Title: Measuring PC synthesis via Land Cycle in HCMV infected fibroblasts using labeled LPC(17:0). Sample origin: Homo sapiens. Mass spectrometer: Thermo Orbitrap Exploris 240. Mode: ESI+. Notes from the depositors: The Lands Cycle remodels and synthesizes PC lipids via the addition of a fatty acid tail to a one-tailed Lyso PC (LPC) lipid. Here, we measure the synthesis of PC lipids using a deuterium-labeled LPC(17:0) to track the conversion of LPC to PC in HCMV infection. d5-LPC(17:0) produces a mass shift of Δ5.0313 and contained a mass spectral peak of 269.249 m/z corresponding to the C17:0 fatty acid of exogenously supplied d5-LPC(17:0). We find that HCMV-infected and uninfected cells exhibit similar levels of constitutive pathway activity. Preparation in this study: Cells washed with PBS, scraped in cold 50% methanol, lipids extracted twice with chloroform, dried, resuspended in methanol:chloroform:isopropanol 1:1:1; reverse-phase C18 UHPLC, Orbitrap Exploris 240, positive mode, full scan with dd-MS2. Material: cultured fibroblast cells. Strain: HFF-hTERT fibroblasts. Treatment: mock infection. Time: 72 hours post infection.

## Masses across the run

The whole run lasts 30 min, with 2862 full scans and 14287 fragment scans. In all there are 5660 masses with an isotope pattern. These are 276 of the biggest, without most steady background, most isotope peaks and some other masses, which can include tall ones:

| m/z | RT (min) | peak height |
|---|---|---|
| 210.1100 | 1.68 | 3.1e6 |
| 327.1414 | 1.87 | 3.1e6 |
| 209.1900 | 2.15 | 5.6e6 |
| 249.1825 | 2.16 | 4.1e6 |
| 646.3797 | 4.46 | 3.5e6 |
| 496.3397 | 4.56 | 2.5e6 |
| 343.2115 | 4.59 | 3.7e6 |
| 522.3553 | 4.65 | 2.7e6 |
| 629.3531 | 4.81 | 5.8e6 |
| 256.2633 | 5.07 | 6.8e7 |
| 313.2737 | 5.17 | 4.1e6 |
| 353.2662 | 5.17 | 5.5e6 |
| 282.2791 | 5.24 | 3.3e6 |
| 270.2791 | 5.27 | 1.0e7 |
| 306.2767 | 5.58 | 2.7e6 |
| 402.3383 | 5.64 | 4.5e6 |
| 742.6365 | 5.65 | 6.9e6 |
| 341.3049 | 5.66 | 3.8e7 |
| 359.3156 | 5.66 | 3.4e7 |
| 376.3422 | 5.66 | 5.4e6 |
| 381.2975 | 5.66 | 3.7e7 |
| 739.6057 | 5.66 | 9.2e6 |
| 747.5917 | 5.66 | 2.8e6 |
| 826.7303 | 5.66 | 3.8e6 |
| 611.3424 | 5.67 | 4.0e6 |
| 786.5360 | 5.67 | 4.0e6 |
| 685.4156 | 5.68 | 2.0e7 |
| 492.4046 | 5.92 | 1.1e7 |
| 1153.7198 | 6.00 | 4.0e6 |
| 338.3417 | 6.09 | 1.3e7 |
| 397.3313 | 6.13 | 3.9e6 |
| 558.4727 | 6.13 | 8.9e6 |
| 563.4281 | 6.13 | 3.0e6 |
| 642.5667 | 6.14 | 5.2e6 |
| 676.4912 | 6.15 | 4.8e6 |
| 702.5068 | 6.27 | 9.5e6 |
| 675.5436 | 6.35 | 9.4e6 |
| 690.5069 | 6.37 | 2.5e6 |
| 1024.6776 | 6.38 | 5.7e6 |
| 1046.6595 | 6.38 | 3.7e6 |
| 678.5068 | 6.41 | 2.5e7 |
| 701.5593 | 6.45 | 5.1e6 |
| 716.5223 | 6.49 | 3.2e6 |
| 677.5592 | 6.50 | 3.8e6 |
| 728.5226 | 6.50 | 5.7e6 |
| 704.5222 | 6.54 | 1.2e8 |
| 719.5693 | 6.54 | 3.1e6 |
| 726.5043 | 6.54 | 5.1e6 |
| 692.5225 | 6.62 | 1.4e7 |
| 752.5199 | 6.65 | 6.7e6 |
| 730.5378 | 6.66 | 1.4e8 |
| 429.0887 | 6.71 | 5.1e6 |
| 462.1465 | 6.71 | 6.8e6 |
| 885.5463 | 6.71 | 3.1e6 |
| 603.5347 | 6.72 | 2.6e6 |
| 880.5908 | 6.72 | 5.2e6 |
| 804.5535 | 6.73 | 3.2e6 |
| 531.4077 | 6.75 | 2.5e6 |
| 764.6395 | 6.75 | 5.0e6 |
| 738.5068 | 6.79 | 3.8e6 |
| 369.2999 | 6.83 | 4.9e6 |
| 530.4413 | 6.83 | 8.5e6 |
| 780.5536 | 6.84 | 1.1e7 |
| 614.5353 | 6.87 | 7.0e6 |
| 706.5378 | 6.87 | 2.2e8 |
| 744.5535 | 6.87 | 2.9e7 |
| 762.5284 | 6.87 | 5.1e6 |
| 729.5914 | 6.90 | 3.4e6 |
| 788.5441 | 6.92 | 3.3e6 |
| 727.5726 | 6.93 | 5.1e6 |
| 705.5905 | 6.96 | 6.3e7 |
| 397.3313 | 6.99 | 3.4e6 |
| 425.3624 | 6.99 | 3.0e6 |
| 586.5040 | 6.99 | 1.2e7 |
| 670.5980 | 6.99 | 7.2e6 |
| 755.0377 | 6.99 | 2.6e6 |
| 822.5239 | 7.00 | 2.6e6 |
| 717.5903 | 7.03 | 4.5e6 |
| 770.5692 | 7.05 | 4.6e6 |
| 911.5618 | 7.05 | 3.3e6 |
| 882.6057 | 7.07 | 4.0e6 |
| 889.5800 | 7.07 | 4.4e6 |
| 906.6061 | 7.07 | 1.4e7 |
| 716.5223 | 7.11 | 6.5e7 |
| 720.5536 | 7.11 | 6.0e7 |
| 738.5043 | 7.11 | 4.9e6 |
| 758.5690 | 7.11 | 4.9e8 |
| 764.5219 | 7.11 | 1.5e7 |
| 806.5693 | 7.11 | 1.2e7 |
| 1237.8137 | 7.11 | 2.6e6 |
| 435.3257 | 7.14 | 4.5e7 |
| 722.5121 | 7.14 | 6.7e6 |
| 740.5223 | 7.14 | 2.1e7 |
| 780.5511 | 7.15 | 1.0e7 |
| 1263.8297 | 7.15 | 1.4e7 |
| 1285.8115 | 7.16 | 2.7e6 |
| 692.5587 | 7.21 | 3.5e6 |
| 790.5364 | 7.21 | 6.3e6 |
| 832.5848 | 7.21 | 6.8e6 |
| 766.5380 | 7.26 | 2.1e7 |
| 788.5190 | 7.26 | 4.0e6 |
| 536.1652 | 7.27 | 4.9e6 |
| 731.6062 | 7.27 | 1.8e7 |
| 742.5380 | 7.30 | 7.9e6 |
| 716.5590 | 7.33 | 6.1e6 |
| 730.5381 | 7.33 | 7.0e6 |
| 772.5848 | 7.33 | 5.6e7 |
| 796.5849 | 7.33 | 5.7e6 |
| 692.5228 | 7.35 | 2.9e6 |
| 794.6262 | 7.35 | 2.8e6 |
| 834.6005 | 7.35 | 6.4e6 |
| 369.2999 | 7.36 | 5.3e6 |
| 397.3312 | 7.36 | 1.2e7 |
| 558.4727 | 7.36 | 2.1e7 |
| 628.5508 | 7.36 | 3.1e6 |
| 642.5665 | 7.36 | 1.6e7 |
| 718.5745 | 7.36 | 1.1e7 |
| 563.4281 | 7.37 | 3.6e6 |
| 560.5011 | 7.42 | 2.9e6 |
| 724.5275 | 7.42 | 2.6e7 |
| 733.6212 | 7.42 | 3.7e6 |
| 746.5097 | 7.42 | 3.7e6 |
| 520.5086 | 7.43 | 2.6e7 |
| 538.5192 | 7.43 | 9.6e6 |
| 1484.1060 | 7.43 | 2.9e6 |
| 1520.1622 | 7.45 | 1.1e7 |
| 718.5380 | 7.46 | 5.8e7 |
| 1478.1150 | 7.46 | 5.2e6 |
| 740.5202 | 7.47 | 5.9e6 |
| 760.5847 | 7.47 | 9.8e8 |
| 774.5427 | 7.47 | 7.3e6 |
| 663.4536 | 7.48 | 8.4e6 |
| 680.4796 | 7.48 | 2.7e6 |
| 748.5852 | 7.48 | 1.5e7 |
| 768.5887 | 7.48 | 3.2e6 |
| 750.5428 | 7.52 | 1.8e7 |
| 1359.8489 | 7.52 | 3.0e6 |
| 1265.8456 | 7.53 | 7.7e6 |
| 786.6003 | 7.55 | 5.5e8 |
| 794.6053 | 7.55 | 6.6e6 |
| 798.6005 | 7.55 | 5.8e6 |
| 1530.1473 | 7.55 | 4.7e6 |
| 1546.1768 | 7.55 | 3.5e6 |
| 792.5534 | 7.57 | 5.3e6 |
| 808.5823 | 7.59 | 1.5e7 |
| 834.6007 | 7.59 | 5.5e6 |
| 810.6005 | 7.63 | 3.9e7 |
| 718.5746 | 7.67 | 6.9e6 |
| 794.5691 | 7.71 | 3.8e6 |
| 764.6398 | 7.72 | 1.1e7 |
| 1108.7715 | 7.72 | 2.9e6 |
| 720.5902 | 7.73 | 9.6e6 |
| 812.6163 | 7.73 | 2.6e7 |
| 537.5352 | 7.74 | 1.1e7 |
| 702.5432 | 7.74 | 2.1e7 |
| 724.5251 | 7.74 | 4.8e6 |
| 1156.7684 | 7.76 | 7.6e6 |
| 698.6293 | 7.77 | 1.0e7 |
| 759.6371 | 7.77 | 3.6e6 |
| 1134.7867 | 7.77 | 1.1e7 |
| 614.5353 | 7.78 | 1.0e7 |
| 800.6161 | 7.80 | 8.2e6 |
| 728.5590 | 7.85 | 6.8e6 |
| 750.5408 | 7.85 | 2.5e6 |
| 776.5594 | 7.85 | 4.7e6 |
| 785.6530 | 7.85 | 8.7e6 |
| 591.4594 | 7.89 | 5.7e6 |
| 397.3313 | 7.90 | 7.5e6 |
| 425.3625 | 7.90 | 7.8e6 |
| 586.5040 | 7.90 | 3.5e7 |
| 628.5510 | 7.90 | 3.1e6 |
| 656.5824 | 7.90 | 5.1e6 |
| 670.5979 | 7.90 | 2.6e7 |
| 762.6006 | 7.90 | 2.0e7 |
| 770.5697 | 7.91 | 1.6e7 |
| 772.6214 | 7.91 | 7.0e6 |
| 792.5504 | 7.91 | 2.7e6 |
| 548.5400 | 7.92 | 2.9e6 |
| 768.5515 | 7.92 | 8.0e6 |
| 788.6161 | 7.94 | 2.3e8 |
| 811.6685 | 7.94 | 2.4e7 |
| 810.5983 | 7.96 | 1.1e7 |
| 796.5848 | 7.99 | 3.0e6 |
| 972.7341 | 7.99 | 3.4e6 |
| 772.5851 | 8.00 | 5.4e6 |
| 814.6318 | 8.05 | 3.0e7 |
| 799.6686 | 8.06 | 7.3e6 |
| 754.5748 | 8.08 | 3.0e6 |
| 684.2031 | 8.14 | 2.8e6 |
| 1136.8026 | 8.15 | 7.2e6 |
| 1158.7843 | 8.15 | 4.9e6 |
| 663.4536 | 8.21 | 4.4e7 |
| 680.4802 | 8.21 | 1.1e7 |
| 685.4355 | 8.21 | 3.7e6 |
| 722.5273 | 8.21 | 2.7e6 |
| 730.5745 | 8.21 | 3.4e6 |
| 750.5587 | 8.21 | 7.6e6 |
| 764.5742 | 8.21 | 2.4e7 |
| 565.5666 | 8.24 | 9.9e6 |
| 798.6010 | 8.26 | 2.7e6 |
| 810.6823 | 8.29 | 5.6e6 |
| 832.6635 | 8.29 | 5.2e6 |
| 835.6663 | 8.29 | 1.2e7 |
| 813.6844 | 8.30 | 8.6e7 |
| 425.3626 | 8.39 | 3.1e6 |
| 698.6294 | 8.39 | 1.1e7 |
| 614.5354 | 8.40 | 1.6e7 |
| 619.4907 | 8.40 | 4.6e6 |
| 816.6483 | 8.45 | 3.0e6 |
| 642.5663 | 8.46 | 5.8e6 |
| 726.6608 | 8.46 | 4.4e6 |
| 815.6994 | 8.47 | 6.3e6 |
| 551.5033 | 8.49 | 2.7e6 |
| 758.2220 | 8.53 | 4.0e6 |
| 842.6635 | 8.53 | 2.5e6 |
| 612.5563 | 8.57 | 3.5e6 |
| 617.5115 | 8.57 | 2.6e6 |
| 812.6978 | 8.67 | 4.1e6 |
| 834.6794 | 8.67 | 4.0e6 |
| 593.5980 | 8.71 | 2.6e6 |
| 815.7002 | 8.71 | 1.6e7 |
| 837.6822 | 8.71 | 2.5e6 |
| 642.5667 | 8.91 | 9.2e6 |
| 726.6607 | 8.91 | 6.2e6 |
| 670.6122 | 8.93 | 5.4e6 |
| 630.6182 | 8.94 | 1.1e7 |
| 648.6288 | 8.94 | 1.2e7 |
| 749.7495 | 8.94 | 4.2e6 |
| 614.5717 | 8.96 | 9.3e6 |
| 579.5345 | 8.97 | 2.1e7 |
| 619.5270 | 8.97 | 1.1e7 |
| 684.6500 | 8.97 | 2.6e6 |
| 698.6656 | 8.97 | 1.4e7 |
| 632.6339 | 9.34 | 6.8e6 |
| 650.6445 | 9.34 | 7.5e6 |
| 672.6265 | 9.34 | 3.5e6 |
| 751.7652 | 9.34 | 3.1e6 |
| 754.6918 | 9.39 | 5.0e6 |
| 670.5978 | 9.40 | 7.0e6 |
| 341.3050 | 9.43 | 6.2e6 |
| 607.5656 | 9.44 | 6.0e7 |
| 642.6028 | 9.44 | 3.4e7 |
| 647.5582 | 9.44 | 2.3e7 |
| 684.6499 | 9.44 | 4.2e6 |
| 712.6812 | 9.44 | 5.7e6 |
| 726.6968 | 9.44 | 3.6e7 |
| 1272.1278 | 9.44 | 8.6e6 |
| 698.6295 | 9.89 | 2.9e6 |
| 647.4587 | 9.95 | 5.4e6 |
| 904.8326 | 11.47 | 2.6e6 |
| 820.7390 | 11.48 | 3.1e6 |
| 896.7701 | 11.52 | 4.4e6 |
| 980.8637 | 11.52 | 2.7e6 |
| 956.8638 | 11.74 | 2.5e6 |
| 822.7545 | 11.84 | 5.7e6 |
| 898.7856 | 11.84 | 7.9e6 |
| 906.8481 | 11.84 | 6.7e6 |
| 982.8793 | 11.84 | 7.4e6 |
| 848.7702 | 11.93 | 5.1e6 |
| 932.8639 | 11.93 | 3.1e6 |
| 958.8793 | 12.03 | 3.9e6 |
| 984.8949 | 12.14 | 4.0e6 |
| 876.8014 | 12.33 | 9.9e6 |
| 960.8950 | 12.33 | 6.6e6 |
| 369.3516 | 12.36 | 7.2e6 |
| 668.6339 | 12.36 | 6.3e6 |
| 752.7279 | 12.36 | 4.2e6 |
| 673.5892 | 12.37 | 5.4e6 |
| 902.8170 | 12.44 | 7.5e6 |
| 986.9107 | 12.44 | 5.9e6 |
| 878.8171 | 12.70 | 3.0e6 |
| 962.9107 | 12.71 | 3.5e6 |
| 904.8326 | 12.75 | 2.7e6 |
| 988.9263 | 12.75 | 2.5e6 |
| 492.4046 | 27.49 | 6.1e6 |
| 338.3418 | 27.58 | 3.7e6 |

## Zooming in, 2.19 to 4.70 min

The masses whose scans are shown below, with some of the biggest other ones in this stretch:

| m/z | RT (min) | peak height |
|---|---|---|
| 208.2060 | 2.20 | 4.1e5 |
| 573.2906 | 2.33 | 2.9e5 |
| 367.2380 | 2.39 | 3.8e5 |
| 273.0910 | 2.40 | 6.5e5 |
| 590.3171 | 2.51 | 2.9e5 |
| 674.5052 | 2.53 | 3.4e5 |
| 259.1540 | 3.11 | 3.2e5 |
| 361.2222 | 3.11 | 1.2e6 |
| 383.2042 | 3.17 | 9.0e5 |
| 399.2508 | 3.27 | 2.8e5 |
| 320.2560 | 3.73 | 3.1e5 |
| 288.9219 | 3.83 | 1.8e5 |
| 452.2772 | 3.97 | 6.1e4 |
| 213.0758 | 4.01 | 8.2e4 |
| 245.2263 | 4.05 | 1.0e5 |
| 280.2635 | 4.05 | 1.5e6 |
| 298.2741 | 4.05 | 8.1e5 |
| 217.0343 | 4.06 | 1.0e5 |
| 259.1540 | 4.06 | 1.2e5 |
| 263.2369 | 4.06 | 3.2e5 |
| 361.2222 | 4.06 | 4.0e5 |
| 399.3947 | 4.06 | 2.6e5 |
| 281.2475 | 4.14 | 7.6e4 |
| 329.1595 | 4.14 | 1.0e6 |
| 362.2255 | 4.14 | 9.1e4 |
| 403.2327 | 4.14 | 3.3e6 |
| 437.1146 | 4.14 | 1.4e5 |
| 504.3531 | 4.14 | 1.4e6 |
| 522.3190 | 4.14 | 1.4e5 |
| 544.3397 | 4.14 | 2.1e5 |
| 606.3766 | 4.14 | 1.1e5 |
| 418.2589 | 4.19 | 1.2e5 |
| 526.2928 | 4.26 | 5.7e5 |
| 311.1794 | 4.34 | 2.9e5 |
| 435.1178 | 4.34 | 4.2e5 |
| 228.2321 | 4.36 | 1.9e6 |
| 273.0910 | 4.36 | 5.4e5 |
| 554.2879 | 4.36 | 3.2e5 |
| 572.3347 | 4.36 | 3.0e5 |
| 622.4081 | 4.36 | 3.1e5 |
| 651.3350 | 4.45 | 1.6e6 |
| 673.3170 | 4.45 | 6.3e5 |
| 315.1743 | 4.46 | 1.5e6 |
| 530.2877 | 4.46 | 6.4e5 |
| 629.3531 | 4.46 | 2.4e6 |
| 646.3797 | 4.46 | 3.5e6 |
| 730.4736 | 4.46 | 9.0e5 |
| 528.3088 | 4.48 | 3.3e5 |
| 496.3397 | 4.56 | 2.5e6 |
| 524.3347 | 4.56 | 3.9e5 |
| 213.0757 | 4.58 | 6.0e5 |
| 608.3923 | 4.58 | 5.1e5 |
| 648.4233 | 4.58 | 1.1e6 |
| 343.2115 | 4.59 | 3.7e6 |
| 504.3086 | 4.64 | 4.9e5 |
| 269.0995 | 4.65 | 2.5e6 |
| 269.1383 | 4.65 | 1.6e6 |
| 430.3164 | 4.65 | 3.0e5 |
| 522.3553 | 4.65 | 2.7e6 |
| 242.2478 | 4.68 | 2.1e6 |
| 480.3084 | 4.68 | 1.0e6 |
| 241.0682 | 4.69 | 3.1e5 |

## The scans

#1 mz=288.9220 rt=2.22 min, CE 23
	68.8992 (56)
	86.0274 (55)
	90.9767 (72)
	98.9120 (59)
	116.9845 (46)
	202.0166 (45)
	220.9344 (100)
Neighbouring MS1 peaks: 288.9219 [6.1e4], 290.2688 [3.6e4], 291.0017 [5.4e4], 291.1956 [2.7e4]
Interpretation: Reads as inorganic or metal-containing ion. (p = 0.65)

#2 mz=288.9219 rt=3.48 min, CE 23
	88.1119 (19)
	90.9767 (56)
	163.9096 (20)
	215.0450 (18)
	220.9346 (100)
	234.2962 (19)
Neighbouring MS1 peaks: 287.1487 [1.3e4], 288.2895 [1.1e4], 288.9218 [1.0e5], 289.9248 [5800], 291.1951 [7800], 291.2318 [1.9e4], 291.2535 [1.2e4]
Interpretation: Reads as inorganic or metal-containing ion. (p = 0.65)

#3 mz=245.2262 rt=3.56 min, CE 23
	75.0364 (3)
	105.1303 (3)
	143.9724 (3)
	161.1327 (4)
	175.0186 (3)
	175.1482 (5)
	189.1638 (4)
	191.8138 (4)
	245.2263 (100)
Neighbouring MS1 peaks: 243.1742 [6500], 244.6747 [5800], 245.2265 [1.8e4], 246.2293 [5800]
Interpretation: Ion formula probably C18H29+. A better scan would help confirm this.

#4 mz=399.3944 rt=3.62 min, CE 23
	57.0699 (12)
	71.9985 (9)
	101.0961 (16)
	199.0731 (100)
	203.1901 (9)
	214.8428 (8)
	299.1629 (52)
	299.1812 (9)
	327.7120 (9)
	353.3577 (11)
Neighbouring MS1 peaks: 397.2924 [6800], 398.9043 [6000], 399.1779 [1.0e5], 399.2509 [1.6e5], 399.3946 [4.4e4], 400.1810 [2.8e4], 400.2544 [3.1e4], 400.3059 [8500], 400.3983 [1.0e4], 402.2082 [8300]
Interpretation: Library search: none. No confident formula. The spectrum may be mixed.

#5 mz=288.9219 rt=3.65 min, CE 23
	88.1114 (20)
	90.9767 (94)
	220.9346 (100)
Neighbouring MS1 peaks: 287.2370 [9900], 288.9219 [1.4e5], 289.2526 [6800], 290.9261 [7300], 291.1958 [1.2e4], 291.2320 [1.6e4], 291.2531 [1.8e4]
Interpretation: Reads as inorganic or metal-containing ion. A better scan would help confirm this. (p = 0.78)

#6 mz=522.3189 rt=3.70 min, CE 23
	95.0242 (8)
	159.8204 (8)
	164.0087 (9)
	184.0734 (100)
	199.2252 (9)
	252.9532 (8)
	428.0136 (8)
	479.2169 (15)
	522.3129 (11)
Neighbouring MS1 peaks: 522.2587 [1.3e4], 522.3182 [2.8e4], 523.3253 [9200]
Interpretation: Ion formula probably C25H49NO8P+. (p = 0.68). Likely class: Glycerophospholipids.
Peak formulas, by exact mass: m/z 184.0734 C5H15NO4P+; m/z 522.3129 C25H49NO8P+ (precursor)

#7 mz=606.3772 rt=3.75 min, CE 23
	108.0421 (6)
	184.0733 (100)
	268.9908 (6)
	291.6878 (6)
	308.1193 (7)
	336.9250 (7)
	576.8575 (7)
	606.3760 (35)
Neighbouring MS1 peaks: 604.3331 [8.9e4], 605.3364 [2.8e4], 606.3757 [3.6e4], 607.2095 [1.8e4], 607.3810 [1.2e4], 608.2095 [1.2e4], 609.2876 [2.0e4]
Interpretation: Ion formula probably C30H57NO9P+. (p = 0.83). Likely class: Glycerophospholipids. A better scan would help confirm this.
Peak formulas, by exact mass: m/z 184.0733 C5H15NO4P+; m/z 606.3760 C30H57NO9P+ (precursor)

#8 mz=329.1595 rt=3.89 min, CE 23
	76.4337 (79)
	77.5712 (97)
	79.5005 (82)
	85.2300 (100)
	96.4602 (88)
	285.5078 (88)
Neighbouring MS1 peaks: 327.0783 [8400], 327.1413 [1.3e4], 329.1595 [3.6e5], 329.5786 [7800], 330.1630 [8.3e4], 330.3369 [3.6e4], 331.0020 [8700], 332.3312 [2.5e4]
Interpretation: Ion formula probably C16H25O7+. A better scan would help confirm this. Much of the strong signal is not assigned to this ion.

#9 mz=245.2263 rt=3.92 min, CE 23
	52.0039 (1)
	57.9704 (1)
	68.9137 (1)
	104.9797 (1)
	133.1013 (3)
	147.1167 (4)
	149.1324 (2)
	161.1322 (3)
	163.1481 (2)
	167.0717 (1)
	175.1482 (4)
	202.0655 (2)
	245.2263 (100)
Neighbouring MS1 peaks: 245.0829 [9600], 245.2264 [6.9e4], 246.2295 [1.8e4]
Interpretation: Composition C18H29+; not identified further. Possibly formed in the source. (p = 1.00).
Peak formulas, by exact mass: m/z 133.1013 C10H13+ (loss of C8H16); m/z 147.1167 C11H15+ (loss of C7H14); m/z 149.1324 C11H17+ (loss of C7H12); m/z 161.1322 C12H17+ (loss of C6H12); m/z 163.1481 C12H19+ (loss of C6H10); m/z 175.1482 C13H19+ (loss of C5H10); m/z 245.2263 C18H29+ (precursor)

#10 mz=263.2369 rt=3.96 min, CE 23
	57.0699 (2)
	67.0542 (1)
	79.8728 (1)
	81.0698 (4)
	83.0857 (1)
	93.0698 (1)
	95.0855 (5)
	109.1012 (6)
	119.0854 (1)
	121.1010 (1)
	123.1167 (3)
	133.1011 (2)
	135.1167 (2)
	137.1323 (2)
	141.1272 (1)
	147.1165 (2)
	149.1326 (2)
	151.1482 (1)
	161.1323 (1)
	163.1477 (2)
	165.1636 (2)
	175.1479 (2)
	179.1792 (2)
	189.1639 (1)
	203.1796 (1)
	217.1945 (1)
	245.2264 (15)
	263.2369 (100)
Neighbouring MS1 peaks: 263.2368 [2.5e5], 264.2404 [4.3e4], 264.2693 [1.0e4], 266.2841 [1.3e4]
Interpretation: Composition C18H31O+; not identified further. (p = 1.00). Likely class: Fatty Acyls.
Peak formulas, by exact mass: m/z 57.0699 C4H9+; m/z 67.0542 C5H7+ (loss of C13H24O); m/z 81.0698 C6H9+ (loss of C12H22O); m/z 83.0857 C6H11+ (loss of C12H20O); m/z 93.0698 C7H9+ (loss of C11H22O); m/z 95.0855 C7H11+ (loss of C11H20O); m/z 109.1012 C8H13+ (loss of C10H18O); m/z 119.0854 C9H11+ (loss of C9H20O); m/z 121.1010 C9H13+ (loss of C9H18O); m/z 123.1167 C9H15+ (loss of C9H16O); m/z 133.1011 C10H13+ (loss of C8H18O); m/z 135.1167 C10H15+ (loss of C8H16O); m/z 137.1323 C10H17+ (loss of C8H14O); m/z 141.1272 C9H17O+ (loss of C9H14); m/z 147.1165 C11H15+ (loss of C7H16O); m/z 149.1326 C11H17+ (loss of C7H14O); m/z 151.1482 C11H19+ (loss of C7H12O); m/z 161.1323 C12H17+ (loss of C6H14O); m/z 163.1477 C12H19+ (loss of C6H12O); m/z 165.1636 C12H21+ (loss of C6H10O); m/z 175.1479 C13H19+ (loss of C5H12O); m/z 179.1792 C13H23+ (loss of C5H8O); m/z 189.1639 C14H21+ (loss of C4H10O); m/z 203.1796 C15H23+ (loss of C3H8O); m/z 217.1945 C16H25+ (loss of C2H6O); m/z 245.2264 C18H29+ (loss of H2O); m/z 263.2369 C18H31O+ (precursor)

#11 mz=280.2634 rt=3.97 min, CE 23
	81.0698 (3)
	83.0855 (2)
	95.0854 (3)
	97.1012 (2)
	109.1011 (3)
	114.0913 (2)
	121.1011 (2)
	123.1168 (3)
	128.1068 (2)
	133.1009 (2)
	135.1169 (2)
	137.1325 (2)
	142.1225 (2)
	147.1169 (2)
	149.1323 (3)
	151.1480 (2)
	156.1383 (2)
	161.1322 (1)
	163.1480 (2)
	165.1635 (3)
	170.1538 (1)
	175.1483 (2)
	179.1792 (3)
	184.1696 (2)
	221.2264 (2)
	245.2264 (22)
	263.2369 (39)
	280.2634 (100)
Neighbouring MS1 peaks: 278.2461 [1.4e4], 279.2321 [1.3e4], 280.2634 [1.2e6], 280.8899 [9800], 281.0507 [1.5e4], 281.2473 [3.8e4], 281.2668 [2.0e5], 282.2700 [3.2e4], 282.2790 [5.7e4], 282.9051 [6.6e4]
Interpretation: Comes out with scan 10, and together they fit one molecule, C18H30O, as [M+H]+ there and [M+NH4]+ here. So this ion is probably C18H34NO+.
Peak formulas, by exact mass: m/z 81.0698 C6H9+ (loss of C12H25NO); m/z 83.0855 C6H11+ (loss of C12H23NO); m/z 95.0854 C7H11+ (loss of C11H23NO); m/z 97.1012 C7H13+ (loss of C11H21NO); m/z 109.1011 C8H13+ (loss of C10H21NO); m/z 114.0913 C6H12NO+ (loss of C12H22); m/z 123.1168 C9H15+ (loss of C9H19NO); m/z 128.1068 C7H14NO+ (loss of C11H20); m/z 133.1009 C10H13+; m/z 135.1169 C10H15+ (loss of C8H19NO); m/z 137.1325 C10H17+ (loss of C8H17NO); m/z 142.1225 C8H16NO+ (loss of C10H18); m/z 147.1169 C11H15+; m/z 149.1323 C11H17+ (loss of C7H17NO); m/z 151.1480 C11H19+ (loss of C7H15NO); m/z 156.1383 C9H18NO+ (loss of C9H16); m/z 163.1480 C12H19+ (loss of C6H15NO); m/z 165.1635 C12H21+ (loss of C6H13NO); m/z 179.1792 C13H23+ (loss of C5H11NO); m/z 184.1696 C11H22NO+ (loss of C7H12); m/z 221.2264 C16H29+ (loss of C2H5NO); m/z 245.2264 C18H29+ (loss of H2O + NH3); m/z 263.2369 C18H31O+ (loss of NH3); m/z 280.2634 C18H34NO+ (precursor)

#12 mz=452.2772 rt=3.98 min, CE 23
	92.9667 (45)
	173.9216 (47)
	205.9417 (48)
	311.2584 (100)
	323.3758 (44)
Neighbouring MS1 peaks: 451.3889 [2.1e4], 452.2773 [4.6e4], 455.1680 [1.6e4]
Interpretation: [M+H]+ of LPE 16:1, C21H42NO7P (rule-based lipid annotation).
Peak formulas, by exact mass: m/z 311.2584 C19H35O3+ (loss of C2H8NO4P)

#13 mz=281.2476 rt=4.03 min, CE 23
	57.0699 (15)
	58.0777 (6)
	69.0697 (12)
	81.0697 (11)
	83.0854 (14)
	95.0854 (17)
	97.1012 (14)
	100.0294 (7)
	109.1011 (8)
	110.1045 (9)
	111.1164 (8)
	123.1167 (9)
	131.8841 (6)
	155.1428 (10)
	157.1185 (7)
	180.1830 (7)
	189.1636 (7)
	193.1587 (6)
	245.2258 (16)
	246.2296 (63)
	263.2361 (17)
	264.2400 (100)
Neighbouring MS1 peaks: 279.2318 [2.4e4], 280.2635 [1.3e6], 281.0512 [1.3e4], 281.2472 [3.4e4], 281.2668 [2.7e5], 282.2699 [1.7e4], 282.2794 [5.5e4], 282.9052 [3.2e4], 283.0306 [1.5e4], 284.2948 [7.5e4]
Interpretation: Ion formula probably C18H33O2+. The spectrum may be mixed.

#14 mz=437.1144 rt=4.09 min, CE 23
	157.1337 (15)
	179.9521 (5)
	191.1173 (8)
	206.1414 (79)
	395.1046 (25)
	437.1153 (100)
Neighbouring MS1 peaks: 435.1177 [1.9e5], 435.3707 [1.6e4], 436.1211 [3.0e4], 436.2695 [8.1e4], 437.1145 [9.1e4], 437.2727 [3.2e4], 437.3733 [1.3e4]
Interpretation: [M+H]+ of C18H19ClN6O5; best candidate, uncertain: CCN(CC)c1ccc(N=Nc2c(Cl)cc([N+](=O)[O-])cc2[N+](=O)[O-])c(NC(C)=O)c1. The selected precursor is its M+2 isotope peak. (p = 0.53)

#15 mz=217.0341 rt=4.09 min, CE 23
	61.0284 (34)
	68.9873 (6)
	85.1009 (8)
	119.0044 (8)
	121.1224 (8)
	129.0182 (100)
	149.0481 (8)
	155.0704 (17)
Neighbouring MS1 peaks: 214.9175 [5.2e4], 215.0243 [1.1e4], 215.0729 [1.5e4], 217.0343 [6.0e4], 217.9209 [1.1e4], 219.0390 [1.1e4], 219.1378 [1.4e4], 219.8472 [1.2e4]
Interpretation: Ion formula probably C8H9O7+. This spectrum alone may not be enough to confirm it. (p = 0.82).
Peak formulas, by exact mass: m/z 61.0284 C2H5O2+ (loss of C6H4O5); m/z 129.0182 C5H5O4+ (loss of C3H4O3)
Candidates for C8H10O8 [M+H-H2O]+, with the chance of each: 0.07 Citric acid acetate, CC(=O)OC(CC(=O)O)(CC(=O)O)C(=O)O; 0.06 Acetyl citrate, CC(=O)OC(=O)CC(O)(CC(=O)O)C(=O)O; 0.03 3-acetyloxycarbonyl-3-hydroxypentanedioic acid, CC(=O)OC(=O)C(O)(CC(=O)O)CC(=O)O; 0.84 something else

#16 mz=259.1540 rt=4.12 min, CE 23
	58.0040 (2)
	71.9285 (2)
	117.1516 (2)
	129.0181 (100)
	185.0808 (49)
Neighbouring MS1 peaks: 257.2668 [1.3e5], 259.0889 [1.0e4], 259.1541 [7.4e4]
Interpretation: Ion C13H23O5+, likely [M+H]+ of C13H22O5; structure open. A better scan would help confirm this. (p = 0.86).
Peak formulas, by exact mass: m/z 129.0181 C5H5O4+ (loss of C8H18O); m/z 185.0808 C9H13O4+ (loss of C4H10O)
Candidates for C13H22O5 [M+H]+, with the chance of each: 0.07 dibutyl 3-oxopentanedioate, CCCCOC(=O)CC(=O)CC(=O)OCCCC; 0.04 dibutyl 2-acetylpropanedioate, CCCCOC(=O)C(C(C)=O)C(=O)OCCCC; 0.89 something else

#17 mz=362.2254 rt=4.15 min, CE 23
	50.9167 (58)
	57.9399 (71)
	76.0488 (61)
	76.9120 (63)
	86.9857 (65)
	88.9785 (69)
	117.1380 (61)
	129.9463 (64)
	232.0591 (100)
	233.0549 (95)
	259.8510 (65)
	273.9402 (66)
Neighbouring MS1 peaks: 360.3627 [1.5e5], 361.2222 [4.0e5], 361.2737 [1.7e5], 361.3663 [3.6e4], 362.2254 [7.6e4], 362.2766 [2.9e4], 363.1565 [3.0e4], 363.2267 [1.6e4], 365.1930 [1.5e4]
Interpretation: Composition C18H33O7+; not identified further. The selected precursor is its M+1 isotope peak.

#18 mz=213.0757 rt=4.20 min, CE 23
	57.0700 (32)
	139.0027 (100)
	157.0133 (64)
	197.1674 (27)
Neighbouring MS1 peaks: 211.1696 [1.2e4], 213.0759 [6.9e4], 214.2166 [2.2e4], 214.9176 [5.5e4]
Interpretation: Ion C10H13O5+, likely [M+H]+ of C10H12O5; structure open. (p = 0.98). Likely class: Furans.
Peak formulas, by exact mass: m/z 57.0700 C4H9+ (loss of C6H4O5); m/z 157.0133 C6H5O5+ (loss of C4H8)
Candidates for C10H12O5 [M+H]+, with the chance of each: 0.08 2-butoxycarbonylfuran-3-carboxylic acid, CCCCOC(=O)c1occc1C(=O)O; 0.03 3-butoxycarbonylfuran-2-carboxylic acid, CCCCOC(=O)c1ccoc1C(=O)O; 0.89 something else

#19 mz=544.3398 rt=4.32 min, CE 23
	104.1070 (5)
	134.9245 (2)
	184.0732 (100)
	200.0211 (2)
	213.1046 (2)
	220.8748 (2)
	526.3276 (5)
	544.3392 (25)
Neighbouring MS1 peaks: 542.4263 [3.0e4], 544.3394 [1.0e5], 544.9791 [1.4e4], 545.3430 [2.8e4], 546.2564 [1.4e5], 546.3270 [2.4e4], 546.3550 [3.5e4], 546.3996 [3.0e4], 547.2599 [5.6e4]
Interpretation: Fragments are those of a lysophosphatidylcholine. Mass fits LPC 20:4, C28H50NO7P, as [M+H]+.
Peak formulas, by exact mass: m/z 104.1070 C5H14NO+; m/z 184.0732 C5H15NO4P+; m/z 526.3276 C28H49NO6P+ (loss of H2O); m/z 544.3392 C28H51NO7P+ (precursor)

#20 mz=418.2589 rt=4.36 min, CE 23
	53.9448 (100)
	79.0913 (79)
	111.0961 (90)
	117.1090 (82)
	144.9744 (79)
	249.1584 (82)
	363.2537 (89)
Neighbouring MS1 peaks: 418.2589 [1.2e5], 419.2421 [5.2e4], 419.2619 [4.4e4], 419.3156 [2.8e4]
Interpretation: Ion formula probably C24H36NO5+. A better scan would help confirm this. Much of the strong signal is not assigned to this ion.

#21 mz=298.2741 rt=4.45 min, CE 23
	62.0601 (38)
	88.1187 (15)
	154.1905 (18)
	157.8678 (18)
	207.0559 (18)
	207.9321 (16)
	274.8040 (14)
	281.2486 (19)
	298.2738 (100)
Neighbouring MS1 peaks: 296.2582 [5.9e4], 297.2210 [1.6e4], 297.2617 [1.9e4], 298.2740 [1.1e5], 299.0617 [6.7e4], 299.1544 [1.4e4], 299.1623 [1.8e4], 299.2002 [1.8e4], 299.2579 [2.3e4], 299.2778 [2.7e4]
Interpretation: Level 3: NAE 16:1 | C18H35NO2 | [M+H]+.
Peak formulas, by exact mass: m/z 62.0601 C2H8NO+; m/z 298.2738 C18H36NO2+ (precursor)

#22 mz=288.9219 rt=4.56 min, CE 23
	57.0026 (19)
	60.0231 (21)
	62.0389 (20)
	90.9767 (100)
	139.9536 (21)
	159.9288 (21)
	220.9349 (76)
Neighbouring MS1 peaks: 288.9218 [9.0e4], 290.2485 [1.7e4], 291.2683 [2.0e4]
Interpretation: Reads as inorganic or metal-containing ion. (p = 0.65)

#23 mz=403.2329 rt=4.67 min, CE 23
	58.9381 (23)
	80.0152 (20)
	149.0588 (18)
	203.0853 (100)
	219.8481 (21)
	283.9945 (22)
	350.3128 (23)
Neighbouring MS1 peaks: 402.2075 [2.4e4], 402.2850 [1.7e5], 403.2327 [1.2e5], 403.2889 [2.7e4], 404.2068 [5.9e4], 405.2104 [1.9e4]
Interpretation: Ion formula probably C20H35O8+. Possibly formed in the source. (p = 0.58).
Peak formulas, by exact mass: m/z 149.0588 C9H9O2+; m/z 203.0853 C16H11+

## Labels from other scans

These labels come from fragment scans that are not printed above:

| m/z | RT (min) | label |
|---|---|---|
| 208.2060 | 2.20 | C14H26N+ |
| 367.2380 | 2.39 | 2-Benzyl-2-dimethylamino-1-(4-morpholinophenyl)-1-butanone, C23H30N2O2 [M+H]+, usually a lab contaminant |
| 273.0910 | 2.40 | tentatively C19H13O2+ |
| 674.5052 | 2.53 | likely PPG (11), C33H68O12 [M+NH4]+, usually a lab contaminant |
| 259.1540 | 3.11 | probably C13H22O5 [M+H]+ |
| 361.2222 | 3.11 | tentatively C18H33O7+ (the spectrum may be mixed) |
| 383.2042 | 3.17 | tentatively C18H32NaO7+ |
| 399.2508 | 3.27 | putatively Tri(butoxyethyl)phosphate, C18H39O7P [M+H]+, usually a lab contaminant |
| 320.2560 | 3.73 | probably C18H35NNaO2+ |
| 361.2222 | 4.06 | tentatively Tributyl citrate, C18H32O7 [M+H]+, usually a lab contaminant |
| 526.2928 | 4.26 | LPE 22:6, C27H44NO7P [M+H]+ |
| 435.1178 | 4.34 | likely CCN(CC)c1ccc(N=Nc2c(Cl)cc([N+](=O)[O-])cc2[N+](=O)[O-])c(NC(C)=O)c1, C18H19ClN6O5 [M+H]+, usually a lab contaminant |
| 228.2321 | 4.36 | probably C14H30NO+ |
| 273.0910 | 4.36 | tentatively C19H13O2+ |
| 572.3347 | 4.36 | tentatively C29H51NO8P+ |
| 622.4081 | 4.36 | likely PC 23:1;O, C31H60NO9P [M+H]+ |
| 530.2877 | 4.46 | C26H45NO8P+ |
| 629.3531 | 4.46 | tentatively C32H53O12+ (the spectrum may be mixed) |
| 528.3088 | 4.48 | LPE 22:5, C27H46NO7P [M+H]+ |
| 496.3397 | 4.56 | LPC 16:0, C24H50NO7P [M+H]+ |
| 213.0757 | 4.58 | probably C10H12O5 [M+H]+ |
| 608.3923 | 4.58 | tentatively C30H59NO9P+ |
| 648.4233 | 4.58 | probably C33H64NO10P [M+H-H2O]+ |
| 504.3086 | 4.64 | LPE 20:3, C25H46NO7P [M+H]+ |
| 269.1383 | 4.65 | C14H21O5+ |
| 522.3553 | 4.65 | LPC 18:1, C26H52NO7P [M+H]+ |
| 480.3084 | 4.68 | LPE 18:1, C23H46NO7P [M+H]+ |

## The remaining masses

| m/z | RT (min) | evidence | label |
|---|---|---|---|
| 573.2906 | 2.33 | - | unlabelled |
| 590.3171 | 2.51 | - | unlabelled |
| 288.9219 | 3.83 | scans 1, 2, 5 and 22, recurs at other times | probably an inorganic or metal-containing ion (perhaps background, or a peak's tail) |
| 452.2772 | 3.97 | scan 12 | LPE 16:1, C21H42NO7P [M+H]+ |
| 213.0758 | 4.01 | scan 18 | probably C10H12O5 [M+H]+ |
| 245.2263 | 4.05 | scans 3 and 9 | tentatively C18H29+ |
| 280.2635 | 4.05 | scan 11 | C18H34NO+ |
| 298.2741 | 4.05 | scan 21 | NAE 16:1, C18H35NO2 [M+H]+ |
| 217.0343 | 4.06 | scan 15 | tentatively C8H9O7+ |
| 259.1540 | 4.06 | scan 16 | probably C13H22O5 [M+H]+ |
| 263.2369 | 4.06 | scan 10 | C18H31O+ |
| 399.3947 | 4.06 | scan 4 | unlabelled |
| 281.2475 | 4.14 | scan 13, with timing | probably [M+H-NH3]+ of the molecule that gives 298.2741 (NAE 16:1) |
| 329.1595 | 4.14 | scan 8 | tentatively C16H25O7+ (the spectrum may be mixed) |
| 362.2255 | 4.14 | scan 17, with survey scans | probably an isotope peak of 361.2222 |
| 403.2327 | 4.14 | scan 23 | tentatively C20H35O8+ |
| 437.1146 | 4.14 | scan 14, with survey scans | probably an isotope peak of 435.1178 |
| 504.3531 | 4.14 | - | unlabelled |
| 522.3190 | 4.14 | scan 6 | tentatively C25H49NO8P+ |
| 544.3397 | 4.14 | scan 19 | LPC 20:4, C28H50NO7P [M+H]+ |
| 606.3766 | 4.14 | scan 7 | tentatively C30H57NO9P+ |
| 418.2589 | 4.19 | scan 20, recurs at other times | tentatively C24H36NO5+ (the spectrum may be mixed) (perhaps background, or a peak's tail) |
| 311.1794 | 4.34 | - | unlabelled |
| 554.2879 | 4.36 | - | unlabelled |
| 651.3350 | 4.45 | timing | probably [M+Na]+ of the molecule that gives 629.3531 (tentatively C32H52O12) |
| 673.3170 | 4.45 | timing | probably [M+2Na-H]+ of the molecule that gives 629.3531 (tentatively C32H52O12) |
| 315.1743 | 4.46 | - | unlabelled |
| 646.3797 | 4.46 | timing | probably [M+NH4]+ of the molecule that gives 629.3531 (tentatively C32H52O12) |
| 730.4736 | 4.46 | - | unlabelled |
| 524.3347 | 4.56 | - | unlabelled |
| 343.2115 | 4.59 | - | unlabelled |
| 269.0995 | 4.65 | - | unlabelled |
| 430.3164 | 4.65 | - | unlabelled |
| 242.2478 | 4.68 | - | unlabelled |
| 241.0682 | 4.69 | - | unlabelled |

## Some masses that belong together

- At 4.05 min, 2 masses probably come from one molecule, NAE 16:1 (C18H35NO2): 298.2741 [M+H]+ and 281.2475 [M+H-NH3]+.
- At 4.46 min, 4 masses probably come from one molecule, C32H52O12: 629.3531 [M+H]+, 651.3350 [M+Na]+, 646.3797 [M+NH4]+ and 673.3170 [M+2Na-H]+.